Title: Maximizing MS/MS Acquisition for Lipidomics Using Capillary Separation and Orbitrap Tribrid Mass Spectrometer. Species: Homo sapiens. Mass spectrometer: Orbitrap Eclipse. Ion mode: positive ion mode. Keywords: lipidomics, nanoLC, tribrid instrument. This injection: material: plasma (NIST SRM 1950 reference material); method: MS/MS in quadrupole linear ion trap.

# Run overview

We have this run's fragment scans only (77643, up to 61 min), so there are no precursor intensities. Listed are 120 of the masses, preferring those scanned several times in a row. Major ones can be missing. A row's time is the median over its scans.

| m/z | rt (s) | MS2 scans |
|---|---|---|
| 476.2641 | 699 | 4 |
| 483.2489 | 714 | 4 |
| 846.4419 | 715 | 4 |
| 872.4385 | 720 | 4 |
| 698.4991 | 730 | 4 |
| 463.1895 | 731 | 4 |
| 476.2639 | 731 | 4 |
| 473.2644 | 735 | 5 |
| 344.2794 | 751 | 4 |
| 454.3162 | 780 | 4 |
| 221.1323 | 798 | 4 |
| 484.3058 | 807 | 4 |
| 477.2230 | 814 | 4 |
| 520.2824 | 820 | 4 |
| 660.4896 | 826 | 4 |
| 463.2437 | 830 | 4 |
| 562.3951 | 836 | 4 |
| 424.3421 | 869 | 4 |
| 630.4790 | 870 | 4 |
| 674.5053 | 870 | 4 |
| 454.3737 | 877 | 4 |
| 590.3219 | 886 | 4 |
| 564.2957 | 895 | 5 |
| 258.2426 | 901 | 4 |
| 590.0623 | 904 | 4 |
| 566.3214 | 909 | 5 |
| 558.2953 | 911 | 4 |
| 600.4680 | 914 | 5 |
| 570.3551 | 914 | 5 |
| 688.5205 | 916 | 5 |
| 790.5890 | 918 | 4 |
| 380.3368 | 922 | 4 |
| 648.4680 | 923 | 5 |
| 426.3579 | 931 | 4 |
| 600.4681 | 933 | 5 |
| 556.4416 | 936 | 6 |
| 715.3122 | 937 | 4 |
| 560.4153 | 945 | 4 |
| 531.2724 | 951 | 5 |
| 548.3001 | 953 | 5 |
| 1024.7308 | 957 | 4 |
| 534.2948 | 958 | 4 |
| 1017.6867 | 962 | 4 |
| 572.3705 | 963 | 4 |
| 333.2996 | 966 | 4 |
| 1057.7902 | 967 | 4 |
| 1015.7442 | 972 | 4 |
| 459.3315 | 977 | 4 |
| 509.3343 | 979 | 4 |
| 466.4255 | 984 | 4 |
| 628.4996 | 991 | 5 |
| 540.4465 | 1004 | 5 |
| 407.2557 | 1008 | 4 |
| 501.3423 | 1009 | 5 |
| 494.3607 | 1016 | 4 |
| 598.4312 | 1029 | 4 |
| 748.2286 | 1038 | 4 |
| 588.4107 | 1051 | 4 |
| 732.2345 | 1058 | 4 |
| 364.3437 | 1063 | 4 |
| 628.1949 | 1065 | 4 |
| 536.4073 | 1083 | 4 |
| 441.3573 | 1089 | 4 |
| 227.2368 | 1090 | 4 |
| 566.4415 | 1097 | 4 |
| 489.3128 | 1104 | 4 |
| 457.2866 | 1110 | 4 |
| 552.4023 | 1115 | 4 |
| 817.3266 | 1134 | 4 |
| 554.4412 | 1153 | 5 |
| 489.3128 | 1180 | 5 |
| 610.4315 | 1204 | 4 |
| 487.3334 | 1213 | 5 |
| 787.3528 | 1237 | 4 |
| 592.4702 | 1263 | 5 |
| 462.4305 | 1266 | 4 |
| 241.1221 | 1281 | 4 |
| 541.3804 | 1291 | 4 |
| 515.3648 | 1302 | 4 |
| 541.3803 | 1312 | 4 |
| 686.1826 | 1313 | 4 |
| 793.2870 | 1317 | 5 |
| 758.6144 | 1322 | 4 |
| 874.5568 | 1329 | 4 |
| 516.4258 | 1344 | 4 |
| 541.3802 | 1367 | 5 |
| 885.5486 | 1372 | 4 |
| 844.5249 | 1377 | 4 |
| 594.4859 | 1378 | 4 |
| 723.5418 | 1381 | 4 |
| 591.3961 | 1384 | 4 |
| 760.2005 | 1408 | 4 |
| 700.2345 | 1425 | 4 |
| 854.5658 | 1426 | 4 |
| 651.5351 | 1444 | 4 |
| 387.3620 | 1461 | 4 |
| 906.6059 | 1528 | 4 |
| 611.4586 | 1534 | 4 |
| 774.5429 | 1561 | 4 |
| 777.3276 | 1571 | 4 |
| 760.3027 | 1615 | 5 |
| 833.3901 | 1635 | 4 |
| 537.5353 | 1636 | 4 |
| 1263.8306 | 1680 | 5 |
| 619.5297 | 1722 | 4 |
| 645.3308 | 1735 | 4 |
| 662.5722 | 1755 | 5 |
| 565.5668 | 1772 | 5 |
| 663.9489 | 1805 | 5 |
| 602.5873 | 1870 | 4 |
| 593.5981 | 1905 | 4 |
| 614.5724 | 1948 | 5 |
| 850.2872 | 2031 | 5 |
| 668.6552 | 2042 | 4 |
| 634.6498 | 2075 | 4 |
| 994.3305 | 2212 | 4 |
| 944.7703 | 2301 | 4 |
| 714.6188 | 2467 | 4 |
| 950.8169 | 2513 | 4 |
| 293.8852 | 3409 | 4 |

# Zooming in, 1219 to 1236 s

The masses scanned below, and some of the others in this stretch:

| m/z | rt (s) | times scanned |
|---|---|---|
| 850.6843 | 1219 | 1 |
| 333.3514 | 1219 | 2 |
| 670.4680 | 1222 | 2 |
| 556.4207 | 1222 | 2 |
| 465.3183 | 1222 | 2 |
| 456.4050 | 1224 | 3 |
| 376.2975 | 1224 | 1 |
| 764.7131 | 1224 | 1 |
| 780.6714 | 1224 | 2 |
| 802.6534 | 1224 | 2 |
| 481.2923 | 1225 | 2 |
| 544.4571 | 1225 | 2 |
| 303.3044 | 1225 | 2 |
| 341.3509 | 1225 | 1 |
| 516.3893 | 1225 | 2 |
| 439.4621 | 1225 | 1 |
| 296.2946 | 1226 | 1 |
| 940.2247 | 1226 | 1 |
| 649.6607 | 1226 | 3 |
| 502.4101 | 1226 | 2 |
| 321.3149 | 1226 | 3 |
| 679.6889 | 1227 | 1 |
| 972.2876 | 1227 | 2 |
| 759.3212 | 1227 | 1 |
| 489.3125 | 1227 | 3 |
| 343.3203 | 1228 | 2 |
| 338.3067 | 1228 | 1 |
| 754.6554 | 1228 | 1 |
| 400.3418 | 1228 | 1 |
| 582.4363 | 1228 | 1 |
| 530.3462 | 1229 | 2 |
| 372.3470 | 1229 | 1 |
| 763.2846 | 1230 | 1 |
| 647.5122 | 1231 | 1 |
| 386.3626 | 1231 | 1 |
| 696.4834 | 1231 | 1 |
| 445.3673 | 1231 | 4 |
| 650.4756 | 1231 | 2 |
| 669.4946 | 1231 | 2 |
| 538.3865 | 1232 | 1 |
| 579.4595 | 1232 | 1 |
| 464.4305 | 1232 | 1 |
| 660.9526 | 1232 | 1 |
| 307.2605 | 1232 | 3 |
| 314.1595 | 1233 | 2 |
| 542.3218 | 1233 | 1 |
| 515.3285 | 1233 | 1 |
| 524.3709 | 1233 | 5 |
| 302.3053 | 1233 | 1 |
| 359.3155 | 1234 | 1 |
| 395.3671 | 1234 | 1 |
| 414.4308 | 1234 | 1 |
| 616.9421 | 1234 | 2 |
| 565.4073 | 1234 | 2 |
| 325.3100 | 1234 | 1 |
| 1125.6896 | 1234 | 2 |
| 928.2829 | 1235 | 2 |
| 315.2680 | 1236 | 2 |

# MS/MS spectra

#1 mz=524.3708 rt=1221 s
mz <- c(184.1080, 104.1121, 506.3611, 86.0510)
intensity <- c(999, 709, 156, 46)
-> Ion formula C26H55NO7P+; adduct and structure open.

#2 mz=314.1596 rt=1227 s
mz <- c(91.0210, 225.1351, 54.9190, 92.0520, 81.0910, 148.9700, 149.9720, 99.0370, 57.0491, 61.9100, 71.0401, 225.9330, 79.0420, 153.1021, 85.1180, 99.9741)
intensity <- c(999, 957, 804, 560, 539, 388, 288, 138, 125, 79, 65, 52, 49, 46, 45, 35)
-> Tentative composition C15H24NO6+. A better scan would help confirm this. Much of the strong signal is not assigned to this ion.

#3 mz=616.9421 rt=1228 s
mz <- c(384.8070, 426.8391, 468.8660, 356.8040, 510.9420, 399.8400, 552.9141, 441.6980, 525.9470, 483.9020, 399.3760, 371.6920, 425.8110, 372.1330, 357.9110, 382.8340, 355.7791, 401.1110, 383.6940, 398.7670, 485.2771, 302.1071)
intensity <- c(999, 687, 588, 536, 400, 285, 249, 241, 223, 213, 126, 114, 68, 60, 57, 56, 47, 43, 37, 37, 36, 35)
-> Reads as inorganic or metal-containing ion.

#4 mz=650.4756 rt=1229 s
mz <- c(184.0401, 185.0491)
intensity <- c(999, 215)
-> Tentative composition C34H69NO8P+. A better scan would help confirm this.

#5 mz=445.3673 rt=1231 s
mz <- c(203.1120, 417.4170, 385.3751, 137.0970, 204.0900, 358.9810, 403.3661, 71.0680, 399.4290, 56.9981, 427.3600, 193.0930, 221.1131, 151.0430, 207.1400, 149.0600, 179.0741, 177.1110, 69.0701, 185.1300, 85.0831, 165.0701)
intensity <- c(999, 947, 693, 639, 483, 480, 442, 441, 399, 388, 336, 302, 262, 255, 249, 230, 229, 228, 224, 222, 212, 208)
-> Tentative composition C29H49O3+. Much of the strong signal is not assigned to this ion.

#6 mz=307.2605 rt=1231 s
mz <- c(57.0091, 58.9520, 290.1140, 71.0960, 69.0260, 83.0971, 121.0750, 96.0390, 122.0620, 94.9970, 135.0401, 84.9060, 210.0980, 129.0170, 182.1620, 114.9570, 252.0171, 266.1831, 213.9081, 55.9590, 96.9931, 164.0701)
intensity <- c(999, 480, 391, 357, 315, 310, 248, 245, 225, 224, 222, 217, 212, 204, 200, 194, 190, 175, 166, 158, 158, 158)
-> Tentative composition C18H36NaO2+. This ion alone may not settle the call. Much of the strong signal is not assigned to this ion.

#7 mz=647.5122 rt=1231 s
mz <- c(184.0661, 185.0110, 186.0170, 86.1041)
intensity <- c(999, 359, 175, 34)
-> Tentative composition C35H72N2O6P+.

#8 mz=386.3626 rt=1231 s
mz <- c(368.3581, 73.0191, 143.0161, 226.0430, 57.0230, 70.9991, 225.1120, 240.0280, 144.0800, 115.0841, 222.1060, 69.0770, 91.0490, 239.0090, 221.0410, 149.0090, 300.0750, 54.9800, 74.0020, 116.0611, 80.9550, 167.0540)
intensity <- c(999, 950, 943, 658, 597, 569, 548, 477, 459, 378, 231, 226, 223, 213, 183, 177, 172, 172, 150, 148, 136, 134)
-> Tentative composition C23H48NO3+. Much of the strong signal is not assigned to this ion.

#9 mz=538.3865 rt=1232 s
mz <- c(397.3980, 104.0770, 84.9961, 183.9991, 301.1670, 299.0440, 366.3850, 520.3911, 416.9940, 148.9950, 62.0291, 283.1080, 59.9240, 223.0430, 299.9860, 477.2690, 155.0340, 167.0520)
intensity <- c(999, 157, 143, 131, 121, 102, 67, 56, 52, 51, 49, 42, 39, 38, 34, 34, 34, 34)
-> Tentative composition C27H57NO7P+.

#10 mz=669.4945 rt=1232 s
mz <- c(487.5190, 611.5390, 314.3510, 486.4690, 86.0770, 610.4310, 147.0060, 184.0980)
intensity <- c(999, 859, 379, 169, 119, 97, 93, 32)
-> Tentative composition C35H71N2NaO6P+. A better scan would help confirm this. Much of the strong signal is not assigned to this ion.

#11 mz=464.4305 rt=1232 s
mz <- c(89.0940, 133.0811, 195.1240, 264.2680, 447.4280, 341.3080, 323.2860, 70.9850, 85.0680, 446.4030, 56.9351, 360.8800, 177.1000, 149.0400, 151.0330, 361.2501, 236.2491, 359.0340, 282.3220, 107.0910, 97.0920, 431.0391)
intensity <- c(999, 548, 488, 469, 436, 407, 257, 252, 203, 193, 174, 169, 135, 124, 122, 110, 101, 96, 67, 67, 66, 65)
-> Ion formula C26H58NO5+; adduct and structure open. A better scan would help confirm this. Much of the strong signal is not assigned to this ion.

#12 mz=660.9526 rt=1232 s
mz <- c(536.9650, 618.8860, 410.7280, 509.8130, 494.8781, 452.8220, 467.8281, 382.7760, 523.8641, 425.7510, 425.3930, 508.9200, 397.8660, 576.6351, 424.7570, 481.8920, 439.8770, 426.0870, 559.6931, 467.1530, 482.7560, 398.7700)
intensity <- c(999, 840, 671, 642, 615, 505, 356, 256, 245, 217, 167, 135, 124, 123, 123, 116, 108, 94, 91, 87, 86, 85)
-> Reads as inorganic or metal-containing ion.

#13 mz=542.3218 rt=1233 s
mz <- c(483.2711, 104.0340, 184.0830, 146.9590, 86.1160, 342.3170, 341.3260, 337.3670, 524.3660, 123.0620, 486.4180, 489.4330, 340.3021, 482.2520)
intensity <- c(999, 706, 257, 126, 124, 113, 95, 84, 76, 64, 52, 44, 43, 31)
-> Probably LPC 18:2, C26H50NO7P, as [M+Na]+. This ion alone may not settle the call.
Fragment ions: m/z 104.0340 C3H6NO3+

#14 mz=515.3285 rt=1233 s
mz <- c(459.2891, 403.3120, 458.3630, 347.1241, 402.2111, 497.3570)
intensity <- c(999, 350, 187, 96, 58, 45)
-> Tentative composition C31H48O4P+. A better scan would help confirm this. Much of the strong signal is not assigned to this ion.

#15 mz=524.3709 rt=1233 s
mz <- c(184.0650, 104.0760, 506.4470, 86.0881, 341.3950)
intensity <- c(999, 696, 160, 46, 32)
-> Ion formula C26H55NO7P+; adduct and structure open.

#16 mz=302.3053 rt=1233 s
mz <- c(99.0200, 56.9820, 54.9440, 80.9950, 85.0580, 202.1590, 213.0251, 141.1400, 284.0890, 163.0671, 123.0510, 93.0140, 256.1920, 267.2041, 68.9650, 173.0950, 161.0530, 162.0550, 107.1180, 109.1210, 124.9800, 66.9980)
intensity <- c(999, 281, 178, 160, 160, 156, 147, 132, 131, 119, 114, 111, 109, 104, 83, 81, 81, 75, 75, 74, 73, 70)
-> Tentative composition C18H40NO2+. Much of the strong signal is not assigned to this ion.

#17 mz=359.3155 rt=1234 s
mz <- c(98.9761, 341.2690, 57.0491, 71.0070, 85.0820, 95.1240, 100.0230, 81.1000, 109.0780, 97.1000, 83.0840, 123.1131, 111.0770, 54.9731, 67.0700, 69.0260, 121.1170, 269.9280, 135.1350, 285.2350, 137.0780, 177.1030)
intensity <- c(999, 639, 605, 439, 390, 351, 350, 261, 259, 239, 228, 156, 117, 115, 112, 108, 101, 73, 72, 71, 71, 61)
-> Ion formula C21H43O4+; adduct and structure open. A better scan would help confirm this. Much of the strong signal is not assigned to this ion.

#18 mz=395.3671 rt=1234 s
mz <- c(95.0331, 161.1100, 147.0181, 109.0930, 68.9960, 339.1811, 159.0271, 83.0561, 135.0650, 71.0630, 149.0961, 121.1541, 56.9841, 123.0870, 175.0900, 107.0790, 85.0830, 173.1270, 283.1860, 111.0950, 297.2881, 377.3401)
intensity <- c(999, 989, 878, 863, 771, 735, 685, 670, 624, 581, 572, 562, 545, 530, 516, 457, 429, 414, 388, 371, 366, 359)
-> Unassigned.

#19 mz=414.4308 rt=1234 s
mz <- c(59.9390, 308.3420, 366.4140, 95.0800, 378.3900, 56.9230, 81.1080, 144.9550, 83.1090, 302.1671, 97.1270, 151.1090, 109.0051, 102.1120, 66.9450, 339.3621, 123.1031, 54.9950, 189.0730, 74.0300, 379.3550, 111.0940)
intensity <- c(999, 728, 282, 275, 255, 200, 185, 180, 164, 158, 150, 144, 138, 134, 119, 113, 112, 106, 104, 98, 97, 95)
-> Tentative composition C26H56NO2+. Much of the strong signal is not assigned to this ion.

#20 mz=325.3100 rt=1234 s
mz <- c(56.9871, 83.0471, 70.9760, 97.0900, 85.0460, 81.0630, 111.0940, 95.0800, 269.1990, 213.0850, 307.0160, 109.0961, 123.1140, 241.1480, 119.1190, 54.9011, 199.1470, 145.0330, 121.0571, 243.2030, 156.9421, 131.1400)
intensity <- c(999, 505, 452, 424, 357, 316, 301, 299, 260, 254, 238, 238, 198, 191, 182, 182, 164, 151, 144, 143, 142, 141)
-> Tentative composition C21H41O2+. This ion alone may not settle the call.

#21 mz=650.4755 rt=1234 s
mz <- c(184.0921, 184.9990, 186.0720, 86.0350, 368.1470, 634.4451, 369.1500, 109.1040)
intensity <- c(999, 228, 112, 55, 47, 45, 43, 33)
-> Tentative composition C34H69NO8P+. A better scan would help confirm this. Much of the strong signal is not assigned to this ion.

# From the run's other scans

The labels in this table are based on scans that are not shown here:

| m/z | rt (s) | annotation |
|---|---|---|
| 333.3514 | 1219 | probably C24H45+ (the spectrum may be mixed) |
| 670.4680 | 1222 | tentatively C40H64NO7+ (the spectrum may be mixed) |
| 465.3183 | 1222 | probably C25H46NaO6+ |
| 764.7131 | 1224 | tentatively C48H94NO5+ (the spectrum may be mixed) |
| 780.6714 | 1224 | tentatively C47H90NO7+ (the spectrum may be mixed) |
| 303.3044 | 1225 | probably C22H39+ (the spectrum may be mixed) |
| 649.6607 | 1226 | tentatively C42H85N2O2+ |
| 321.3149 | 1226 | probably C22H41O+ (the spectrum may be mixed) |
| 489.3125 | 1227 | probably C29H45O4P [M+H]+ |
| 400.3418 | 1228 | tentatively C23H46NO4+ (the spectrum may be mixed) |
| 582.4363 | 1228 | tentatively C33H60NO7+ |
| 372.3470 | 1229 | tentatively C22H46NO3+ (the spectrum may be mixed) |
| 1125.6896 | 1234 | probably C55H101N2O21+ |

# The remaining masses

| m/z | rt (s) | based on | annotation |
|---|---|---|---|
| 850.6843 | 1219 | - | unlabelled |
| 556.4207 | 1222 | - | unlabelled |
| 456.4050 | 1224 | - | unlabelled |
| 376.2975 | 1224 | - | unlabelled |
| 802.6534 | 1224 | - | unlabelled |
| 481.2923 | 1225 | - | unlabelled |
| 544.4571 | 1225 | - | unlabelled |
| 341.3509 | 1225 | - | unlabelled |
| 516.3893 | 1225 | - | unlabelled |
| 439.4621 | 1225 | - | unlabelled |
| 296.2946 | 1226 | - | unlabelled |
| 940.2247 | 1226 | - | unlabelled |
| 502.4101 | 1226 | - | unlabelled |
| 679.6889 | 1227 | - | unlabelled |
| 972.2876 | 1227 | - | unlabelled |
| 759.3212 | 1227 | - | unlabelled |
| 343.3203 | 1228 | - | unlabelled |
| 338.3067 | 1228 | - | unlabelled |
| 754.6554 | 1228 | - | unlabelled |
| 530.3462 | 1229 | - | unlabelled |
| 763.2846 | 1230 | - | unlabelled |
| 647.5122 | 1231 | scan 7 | tentatively C35H72N2O6P+ |
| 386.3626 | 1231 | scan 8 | tentatively C23H48NO3+ (the spectrum may be mixed) |
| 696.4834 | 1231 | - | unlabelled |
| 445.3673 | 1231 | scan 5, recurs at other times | tentatively C29H49O3+ (the spectrum may be mixed) (perhaps background, or a peak's tail) |
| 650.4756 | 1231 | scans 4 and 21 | tentatively C34H69NO8P+ |
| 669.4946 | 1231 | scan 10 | tentatively C35H71N2NaO6P+ (the spectrum may be mixed) |
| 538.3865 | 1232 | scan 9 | tentatively C27H57NO7P+ |
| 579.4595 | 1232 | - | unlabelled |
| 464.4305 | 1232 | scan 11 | probably C26H58NO5+ (the spectrum may be mixed) |
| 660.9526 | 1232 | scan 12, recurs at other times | probably an inorganic or metal-containing ion (perhaps background, or a peak's tail) |
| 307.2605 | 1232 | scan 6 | tentatively C18H36NaO2+ (the spectrum may be mixed) |
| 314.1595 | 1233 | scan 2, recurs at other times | tentatively C15H24NO6+ (the spectrum may be mixed) (perhaps background, or a peak's tail) |
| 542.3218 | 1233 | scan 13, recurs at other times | likely LPC 18:2, C26H50NO7P [M+Na]+ (perhaps background, or a peak's tail) |
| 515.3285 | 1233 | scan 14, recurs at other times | tentatively C31H48O4P+ (the spectrum may be mixed) (perhaps background, or a peak's tail) |
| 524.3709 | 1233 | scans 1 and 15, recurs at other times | C26H55NO7P+ (perhaps background, or a peak's tail) |
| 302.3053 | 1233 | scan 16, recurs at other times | tentatively C18H40NO2+ (the spectrum may be mixed) (perhaps background, or a peak's tail) |
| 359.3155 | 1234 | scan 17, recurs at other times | probably C21H43O4+ (the spectrum may be mixed) (perhaps background, or a peak's tail) |
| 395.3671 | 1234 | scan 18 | unlabelled |
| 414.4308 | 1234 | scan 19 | tentatively C26H56NO2+ (the spectrum may be mixed) |
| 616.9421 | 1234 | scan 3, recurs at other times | probably an inorganic or metal-containing ion (perhaps background, or a peak's tail) |
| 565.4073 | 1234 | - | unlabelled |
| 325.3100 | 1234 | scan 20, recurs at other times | tentatively C21H41O2+ (perhaps background, or a peak's tail) |
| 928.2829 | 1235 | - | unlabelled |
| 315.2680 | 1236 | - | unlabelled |